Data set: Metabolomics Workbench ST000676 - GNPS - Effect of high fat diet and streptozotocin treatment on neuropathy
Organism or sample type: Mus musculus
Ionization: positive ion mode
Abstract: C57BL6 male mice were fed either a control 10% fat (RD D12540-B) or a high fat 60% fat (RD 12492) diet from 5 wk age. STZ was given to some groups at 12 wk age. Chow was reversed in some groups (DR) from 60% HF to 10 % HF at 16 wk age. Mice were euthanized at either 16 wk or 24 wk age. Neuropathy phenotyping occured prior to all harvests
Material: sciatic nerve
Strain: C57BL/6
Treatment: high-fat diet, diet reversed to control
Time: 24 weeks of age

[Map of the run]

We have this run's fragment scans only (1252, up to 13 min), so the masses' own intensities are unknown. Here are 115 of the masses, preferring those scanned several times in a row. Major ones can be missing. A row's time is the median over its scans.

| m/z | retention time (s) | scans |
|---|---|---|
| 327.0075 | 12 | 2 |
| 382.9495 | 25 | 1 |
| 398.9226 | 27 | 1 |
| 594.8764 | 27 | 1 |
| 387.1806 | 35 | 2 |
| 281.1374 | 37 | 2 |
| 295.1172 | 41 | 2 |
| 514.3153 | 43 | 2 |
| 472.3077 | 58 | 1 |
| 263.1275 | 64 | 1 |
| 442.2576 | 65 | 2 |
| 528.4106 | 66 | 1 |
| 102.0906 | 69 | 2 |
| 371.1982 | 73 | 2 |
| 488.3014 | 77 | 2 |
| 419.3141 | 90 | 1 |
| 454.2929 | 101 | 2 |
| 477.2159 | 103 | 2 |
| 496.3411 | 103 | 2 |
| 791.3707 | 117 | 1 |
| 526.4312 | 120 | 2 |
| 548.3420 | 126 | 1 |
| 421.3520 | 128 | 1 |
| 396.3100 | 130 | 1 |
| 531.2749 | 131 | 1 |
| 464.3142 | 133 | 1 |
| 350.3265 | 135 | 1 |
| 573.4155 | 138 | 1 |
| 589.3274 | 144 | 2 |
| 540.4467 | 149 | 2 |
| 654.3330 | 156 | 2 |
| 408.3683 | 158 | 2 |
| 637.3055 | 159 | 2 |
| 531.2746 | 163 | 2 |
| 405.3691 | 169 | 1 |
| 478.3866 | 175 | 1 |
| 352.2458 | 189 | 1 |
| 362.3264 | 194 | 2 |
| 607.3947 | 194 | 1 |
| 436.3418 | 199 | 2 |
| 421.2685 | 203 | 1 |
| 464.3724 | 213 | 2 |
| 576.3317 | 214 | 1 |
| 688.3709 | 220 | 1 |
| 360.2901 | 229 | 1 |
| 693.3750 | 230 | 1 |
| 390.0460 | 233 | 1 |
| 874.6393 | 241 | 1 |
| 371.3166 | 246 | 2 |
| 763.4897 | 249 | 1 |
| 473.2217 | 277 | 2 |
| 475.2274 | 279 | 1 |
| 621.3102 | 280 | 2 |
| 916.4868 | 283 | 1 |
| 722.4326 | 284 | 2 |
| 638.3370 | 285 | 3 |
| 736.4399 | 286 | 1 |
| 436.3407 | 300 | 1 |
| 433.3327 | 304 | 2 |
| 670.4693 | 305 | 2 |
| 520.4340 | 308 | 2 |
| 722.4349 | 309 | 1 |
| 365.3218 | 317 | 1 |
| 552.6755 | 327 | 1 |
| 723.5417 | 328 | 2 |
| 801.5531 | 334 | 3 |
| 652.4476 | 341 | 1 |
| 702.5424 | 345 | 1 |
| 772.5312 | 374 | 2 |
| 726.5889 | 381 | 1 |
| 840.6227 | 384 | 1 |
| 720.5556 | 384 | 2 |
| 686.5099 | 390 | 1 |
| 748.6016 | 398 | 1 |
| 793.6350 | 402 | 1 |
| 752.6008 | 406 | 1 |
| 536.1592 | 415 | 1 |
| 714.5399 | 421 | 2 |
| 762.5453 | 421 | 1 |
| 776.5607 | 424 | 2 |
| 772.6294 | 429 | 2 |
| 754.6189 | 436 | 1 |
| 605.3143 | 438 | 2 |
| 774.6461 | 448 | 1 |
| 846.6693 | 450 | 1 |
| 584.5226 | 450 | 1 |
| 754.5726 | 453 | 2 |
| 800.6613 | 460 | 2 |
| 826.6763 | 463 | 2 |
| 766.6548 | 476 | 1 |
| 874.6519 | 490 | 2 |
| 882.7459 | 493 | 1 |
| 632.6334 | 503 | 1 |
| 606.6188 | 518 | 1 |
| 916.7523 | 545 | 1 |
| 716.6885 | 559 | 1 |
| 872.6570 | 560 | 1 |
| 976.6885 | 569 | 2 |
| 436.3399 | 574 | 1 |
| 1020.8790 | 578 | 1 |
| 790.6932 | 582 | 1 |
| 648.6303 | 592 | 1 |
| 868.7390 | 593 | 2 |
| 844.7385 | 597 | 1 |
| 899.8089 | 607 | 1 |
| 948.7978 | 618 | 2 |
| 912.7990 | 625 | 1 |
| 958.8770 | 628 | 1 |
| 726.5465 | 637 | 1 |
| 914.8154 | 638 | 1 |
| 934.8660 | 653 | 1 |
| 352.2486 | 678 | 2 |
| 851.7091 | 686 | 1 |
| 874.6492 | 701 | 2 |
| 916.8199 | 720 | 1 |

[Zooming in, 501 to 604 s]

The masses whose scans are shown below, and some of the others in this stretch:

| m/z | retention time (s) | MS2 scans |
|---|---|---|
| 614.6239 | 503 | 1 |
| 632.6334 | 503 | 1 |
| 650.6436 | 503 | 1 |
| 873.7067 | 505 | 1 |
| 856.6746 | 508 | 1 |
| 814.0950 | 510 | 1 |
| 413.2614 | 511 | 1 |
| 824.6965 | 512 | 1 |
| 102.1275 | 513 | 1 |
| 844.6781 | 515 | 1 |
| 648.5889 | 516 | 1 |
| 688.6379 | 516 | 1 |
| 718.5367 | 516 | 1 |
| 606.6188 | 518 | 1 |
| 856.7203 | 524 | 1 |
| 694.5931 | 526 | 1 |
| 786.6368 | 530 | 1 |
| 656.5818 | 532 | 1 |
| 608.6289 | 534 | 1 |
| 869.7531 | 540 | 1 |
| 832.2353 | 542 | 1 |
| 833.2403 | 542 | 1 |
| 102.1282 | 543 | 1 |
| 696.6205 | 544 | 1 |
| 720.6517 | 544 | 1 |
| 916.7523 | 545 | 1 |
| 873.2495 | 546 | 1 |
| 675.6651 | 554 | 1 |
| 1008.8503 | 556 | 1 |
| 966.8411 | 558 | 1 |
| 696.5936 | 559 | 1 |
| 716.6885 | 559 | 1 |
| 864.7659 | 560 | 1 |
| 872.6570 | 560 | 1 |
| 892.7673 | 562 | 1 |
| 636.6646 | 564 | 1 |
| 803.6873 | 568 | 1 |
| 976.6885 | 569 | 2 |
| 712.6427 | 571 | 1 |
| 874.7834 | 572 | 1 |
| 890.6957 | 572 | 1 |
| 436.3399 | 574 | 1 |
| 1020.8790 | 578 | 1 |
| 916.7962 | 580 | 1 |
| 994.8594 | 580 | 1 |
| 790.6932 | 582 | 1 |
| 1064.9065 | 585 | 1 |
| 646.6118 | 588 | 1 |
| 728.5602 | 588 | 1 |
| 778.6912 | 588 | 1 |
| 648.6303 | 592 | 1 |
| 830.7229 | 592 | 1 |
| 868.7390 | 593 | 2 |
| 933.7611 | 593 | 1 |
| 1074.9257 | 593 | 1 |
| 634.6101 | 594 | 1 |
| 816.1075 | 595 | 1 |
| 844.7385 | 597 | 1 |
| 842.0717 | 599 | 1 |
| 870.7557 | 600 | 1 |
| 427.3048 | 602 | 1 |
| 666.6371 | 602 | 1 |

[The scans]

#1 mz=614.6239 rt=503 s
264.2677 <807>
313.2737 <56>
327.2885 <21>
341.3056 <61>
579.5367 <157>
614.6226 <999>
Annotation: Best ion formula, uncertain: C42H80NO+. This ion alone may not settle the call.
Peak assignments:
  264.2677: C18H34N+
  614.6226: C42H80NO+ precursor

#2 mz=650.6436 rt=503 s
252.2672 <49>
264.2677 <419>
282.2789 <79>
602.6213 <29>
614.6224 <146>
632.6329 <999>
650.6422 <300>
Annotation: The fragments point to ceramide: Cer 18:1;O2/24:0, C42H83NO3, [M+H]+. Double-bond positions are not determined.
Peak assignments:
  252.2672: C17H34N+
  264.2677: C18H34N+
  282.2789: C18H36NO+
  614.6224: C42H80NO+
  632.6329: C42H82NO2+
  650.6422: C42H84NO3+ precursor

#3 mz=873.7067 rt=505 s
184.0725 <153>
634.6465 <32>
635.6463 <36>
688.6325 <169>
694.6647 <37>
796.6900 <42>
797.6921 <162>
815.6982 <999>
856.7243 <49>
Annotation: Best ion formula, uncertain: C49H98N2O8P+. This ion alone may not settle the call.
Peak assignments:
  184.0725: C5H15NO4P+
  688.6325: C41H87NO4P+
  796.6900: C48H95NO5P+
  815.6982: C47H96N2O6P+

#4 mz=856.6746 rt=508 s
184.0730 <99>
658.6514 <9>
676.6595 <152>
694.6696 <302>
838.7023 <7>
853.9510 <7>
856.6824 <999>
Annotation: Likely formula C49H94NO8P ([M+H]+, ion C49H95NO8P+).
Peak assignments:
  184.0730: C5H15NO4P+
  676.6595: C44H86NO3+
  694.6696: C44H88NO4+
  856.6824: C49H95NO8P+ precursor

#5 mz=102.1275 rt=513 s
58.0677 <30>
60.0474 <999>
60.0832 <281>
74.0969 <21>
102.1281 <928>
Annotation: Best ion formula, uncertain: C6H16N+.

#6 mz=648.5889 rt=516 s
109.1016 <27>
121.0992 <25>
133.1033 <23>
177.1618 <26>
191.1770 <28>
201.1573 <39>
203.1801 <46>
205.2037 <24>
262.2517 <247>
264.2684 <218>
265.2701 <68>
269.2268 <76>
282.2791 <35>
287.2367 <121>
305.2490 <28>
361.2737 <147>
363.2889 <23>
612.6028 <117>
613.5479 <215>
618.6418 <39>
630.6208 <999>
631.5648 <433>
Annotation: Best ion formula, uncertain: C41H78NO4+. This scan alone may not settle the call.

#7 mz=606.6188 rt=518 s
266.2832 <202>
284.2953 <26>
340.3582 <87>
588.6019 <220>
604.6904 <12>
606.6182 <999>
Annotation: The ion is C40H80NO2+. Class: Sphingolipids.
Peak assignments:
  266.2832: C18H36N+
  284.2953: C18H38NO+
  340.3582: C22H46NO+
  606.6182: C40H80NO2+ precursor
Ranked candidates for C40H79NO2 [M+H]+:
  N-[(E,2S,3R)-3-hydroxyoctadec-4-en-2-yl]docosanamide, CCCCCCCCCCCCCC=CC(O)C(C)NC(=O)CCCCCCCCCCCCCCCCCCCCC (43%)
  CCCCCCCCCCCCCC=CC(O)CCNC(=O)CCCCCCCCCCCCCCCCCCCCC (in silico) (3%)
  CCCCCCCCCCCCCC=CCC(CO)NC(=O)CCCCCCCCCCCCCCCCCCCCC (in silico) (3%)
  none of these (51%)

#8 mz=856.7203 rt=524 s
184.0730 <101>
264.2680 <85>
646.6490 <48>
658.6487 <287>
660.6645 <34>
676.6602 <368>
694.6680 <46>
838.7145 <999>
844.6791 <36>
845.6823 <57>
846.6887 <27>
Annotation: Tentatively the lipid HexCer 44:1;O3 (C50H97NO9, [M+H]+).
Peak assignments:
  264.2680: C18H34N+
  646.6490: C43H84NO2+
  658.6487: C44H84NO2+
  676.6602: C44H86NO3+
  694.6680: C44H88NO4+
  838.7145: C50H96NO8+

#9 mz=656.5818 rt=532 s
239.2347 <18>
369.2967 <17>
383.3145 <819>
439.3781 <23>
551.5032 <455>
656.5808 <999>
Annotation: Likely formula C39H74O6 ([M+NH4]+, ion C39H78NO6+). Class: Glycerolipids.
Peak assignments:
  383.3145: C23H43O4+
  551.5032: C35H67O4+
  656.5808: C39H78NO6+ precursor

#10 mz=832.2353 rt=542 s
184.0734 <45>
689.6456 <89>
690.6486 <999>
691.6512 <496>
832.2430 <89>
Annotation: Likely siloxane background ion. This scan alone may not settle the call.

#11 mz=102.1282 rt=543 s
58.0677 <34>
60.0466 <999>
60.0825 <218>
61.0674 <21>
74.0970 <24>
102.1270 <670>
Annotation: Best ion formula, uncertain: C6H16N+. Some main peaks are unassigned, so the spectrum may be mixed.

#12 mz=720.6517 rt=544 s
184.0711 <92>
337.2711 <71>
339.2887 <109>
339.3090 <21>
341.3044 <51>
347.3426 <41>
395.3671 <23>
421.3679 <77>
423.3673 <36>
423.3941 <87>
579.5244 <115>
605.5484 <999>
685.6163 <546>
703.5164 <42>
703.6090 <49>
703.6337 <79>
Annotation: Best ion formula, uncertain: C45H86NO5+.
Peak assignments:
  337.2711: C21H37O3+
  339.2887: C21H39O3+
  341.3044: C21H41O3+
  421.3679: C27H49O3+
  605.5484: C39H73O4+
  685.6163: C45H81O4+

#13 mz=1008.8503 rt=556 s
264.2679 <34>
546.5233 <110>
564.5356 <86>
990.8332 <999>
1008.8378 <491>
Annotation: Likely formula C60H113NO10 ([M+H]+, ion C60H114NO10+). This scan alone may not settle the call.
Peak assignments:
  564.5356: C36H70NO3+
  990.8332: C60H112NO9+
  1008.8378: C60H114NO10+ precursor

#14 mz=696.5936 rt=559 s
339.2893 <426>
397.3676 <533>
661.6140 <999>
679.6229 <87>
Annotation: Best ion formula, uncertain: C45H78NO4+. This scan alone may not settle the call.

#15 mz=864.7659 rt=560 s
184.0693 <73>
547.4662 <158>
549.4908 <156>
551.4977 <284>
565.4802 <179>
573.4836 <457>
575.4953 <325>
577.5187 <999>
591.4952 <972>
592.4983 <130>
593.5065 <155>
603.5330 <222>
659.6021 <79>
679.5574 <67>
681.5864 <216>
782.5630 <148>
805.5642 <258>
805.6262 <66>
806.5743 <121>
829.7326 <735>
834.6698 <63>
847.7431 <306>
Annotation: Best ion formula, uncertain: C53H102NO7+. This scan alone may not settle the call.

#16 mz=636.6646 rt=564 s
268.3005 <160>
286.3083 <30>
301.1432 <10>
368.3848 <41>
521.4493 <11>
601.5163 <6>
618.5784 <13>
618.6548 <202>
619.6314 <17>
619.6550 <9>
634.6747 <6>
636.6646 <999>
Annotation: Tentatively N-[(2S,3R)-3-hydroxyoctadecan-2-yl]tetracosanamide, CCCCCCCCCCCCCCCCCCCCCCCC(=O)NC(C)C(O)CCCCCCCCCCCCCCC or a related isomer (C42H85NO2, [M+H]+).
Peak assignments:
  268.3005: C18H38N+
  286.3083: C18H40NO+
  618.6548: C42H84NO+
  636.6646: C42H86NO2+ precursor

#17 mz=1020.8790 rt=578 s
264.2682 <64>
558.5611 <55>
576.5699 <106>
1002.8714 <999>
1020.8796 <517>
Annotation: Likely formula C62H117NO9 ([M+H]+, ion C62H118NO9+). Class: Sphingolipids.
Peak assignments:
  264.2682: C18H34N+
  576.5699: C38H74NO2+
  1002.8714: C62H116NO8+
  1020.8796: C62H118NO9+ precursor
Ranked candidates for C62H117NO9 [M+H]+:
  CCCCCCC=CCCCCCCCCCC(=O)OC1C(OCC(NC(=O)CCCCCCCCCCCCCCCCCCC)C(O)C=CCCCCCCCCCCCCC)OC(CO)C(O)C1O (in silico) (9%)
  CCCCCCCCC=CCCCCCCCC(=O)OCC1OC(OCC(NC(=O)CCCCCCCCCCCCCCCCCCC)C(O)C=CCCCCCCCCCCCCC)C(O)C(O)C1O (in silico) (5%)
  none of these (86%)

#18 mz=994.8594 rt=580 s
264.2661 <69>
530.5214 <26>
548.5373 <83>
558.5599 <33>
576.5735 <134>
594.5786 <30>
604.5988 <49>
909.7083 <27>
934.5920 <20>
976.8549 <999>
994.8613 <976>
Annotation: Likely formula C60H115NO9 ([M+H]+, ion C60H116NO9+).
Peak assignments:
  548.5373: C36H70NO2+
  576.5735: C38H74NO2+
  604.5988: C40H78NO2+
  976.8549: C60H114NO8+
  994.8613: C60H116NO9+ precursor
Ranked candidates for C60H115NO9 [M+H]+:
  CCCCCCCCCCCCCC=CC(O)C(COC1OC(CO)C(O)C(O)C1OC(=O)CCCCCCCCCCCCCCC)NC(=O)CCCCCCCCCCCCCCCCCCC (in silico) (17%)
  CCCCCCCCCCCCCC=CC(O)C(COC1OC(COC(=O)CCCCCCCCCCCCCCC)C(O)C(O)C1O)NC(=O)CCCCCCCCCCCCCCCCCCC (in silico) (4%)
  none of these (79%)

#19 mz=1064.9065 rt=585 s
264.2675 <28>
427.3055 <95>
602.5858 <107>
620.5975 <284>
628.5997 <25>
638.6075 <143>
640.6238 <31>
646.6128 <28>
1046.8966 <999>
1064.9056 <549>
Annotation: Likely formula C64H121NO10 ([M+H]+, ion C64H122NO10+). Class: Sphingolipids.
Peak assignments:
  427.3055: C24H43O6+
  602.5858: C40H76NO2+
  620.5975: C40H78NO3+
  638.6075: C40H80NO4+
  1046.8966: C64H120NO9+
  1064.9056: C64H122NO10+ precursor
Ranked candidates for C64H121NO10 [M+H]+:
  CCCCCCC=CCCCCCCCCCC(=O)OC1C(OCC(NC(=O)C(O)CCCCCCCCCCCCCCCCCCCC)C(O)C=CCCCCCCCCCCCCC)OC(CO)C(O)C1O (29%)
  none of these (71%)

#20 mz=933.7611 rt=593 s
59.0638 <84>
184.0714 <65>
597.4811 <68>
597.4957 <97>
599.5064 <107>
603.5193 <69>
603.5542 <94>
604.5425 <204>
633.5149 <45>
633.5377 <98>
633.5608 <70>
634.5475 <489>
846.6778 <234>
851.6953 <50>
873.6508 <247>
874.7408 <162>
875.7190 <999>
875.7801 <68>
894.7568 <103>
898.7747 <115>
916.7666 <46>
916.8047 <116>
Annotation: Tentatively the lipid PS O-46:1 (C52H102NO9P, [M+NH4]+).
Peak assignments:
  604.5425: C35H75NO4P+
  851.6953: C50H96N2O6P+
  875.7190: C49H100N2O8P+

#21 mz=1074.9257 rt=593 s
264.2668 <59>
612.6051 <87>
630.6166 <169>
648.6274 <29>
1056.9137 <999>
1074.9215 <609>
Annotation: Likely formula C66H123NO9 ([M+H]+, ion C66H124NO9+). Class: Sphingolipids.
Peak assignments:
  264.2668: C18H34N+
  612.6051: C42H78NO+
  630.6166: C42H80NO2+
  1056.9137: C66H122NO8+
  1074.9215: C66H124NO9+ precursor
Ranked candidates for C66H123NO9 [M+H]+:
  CCCCCCC=CCCCCCCCCCC(=O)OC1C(OCC(NC(=O)CCCCCCCCCCCCCC=CCCCCCCCC)C(O)C=CCCCCCCCCCCCCC)OC(CO)C(O)C1O (in silico) (17%)
  none of these (83%)

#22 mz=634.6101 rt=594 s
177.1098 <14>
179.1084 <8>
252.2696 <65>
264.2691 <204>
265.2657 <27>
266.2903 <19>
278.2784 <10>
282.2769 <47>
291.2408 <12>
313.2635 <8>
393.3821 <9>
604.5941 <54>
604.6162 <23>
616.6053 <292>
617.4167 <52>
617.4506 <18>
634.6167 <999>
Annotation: Fragments are those of a ceramide. Mass fits Cer 18:1;O2/23:1, C41H79NO3, as [M+H]+.
Peak assignments:
  252.2696: C17H34N+
  264.2691: C18H34N+
  282.2769: C18H36NO+
  616.6053: C41H78NO2+
  634.6167: C41H80NO3+ precursor

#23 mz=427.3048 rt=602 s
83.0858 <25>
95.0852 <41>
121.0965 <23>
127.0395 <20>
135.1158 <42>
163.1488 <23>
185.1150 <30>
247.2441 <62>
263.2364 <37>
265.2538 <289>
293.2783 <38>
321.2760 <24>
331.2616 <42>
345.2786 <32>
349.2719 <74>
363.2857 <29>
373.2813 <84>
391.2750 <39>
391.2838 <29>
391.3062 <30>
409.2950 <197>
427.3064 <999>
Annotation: Best ion formula, uncertain: C24H43O6+.
Peak assignments:
  83.0858: C6H11+
  95.0852: C7H11+
  127.0395: C6H7O3+
  135.1158: C10H15+
  163.1488: C12H19+
  263.2364: C18H31O+
  265.2538: C18H33O+
  321.2760: C21H37O2+
  331.2616: C22H35O2+
  345.2786: C23H37O2+
  349.2719: C22H37O3+
  391.2838: C24H39O4+
  409.2950: C24H41O5+
  427.3064: C24H43O6+ precursor

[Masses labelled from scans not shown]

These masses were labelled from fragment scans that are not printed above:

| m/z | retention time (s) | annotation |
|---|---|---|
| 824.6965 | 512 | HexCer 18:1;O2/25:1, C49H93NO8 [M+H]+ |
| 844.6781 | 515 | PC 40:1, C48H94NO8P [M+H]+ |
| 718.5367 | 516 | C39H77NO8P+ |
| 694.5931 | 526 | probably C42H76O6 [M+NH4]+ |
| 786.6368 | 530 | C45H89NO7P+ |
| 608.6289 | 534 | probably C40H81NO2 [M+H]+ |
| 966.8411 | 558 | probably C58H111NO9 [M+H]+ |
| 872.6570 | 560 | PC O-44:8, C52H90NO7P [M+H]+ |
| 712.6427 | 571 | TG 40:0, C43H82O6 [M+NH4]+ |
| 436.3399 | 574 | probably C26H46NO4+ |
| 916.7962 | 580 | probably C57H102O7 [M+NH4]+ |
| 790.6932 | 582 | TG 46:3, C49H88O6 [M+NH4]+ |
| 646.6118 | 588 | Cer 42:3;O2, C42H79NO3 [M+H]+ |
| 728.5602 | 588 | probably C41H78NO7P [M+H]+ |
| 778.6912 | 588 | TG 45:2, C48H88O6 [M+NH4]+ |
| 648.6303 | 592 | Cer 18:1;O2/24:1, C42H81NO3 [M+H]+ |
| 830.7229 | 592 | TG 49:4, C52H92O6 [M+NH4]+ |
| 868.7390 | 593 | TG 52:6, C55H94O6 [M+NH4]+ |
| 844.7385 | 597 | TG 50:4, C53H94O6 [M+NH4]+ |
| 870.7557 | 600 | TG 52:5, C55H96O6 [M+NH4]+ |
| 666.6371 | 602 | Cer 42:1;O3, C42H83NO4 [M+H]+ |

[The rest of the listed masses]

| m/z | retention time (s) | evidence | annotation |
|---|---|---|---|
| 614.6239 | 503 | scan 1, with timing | probably [M+H-2H2O]+ of the molecule that gives 650.6436 (Cer 18:1;O2/24:0) |
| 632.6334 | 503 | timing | probably [M+H-H2O]+ of the molecule that gives 650.6436 (Cer 18:1;O2/24:0) |
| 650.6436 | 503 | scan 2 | Cer 18:1;O2/24:0, C42H83NO3 [M+H]+ |
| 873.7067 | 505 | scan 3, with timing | probably [M+NH4]+ of the molecule that gives 856.6746 (C49H94NO8P) |
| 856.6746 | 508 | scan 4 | probably C49H94NO8P [M+H]+ |
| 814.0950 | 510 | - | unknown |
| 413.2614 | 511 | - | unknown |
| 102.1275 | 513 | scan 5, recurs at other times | tentatively C6H16N+ (perhaps background, or a peak's tail) |
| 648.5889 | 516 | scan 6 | tentatively C41H78NO4+ |
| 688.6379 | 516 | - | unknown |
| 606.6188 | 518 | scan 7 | C40H80NO2+ |
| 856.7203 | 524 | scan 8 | tentatively HexCer 44:1;O3, C50H97NO9 [M+H]+ |
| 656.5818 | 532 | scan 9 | probably C39H74O6 [M+NH4]+ |
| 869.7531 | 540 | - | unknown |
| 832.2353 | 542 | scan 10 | probably a siloxane background ion |
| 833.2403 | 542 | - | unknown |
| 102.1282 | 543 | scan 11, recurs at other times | tentatively C6H16N+ (the spectrum may be mixed) (perhaps background, or a peak's tail) |
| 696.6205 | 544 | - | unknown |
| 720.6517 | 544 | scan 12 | tentatively C45H86NO5+ |
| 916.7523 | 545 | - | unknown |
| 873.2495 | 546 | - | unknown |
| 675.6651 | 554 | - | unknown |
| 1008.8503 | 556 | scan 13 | probably C60H113NO10 [M+H]+ |
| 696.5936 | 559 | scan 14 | tentatively C45H78NO4+ |
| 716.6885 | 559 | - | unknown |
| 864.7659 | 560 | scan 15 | tentatively C53H102NO7+ |
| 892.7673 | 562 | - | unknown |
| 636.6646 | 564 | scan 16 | tentatively N-[(2S,3R)-3-hydroxyoctadecan-2-yl]tetracosanamide or an isomer, C42H85NO2 [M+H]+ |
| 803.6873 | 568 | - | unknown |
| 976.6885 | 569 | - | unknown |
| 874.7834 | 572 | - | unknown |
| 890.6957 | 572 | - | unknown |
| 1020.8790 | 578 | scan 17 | probably C62H117NO9 [M+H]+ |
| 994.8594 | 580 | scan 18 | probably C60H115NO9 [M+H]+ |
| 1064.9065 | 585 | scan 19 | probably C64H121NO10 [M+H]+ |
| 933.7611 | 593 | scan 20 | tentatively PS O-46:1, C52H102NO9P [M+NH4]+ |
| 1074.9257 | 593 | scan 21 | probably C66H123NO9 [M+H]+ |
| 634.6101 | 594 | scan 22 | Cer 18:1;O2/23:1, C41H79NO3 [M+H]+ |
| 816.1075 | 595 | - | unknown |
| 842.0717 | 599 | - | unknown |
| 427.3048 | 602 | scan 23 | tentatively C24H43O6+ |

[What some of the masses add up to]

- At 503 s, 3 masses probably come from one molecule, Cer 18:1;O2/24:0 (C42H83NO3): 650.6436 [M+H]+, 632.6334 [M+H-H2O]+ and 614.6239 [M+H-2H2O]+.
- At 508 s, 2 masses probably come from one molecule, C49H94NO8P: 856.6746 [M+H]+ and 873.7067 [M+NH4]+.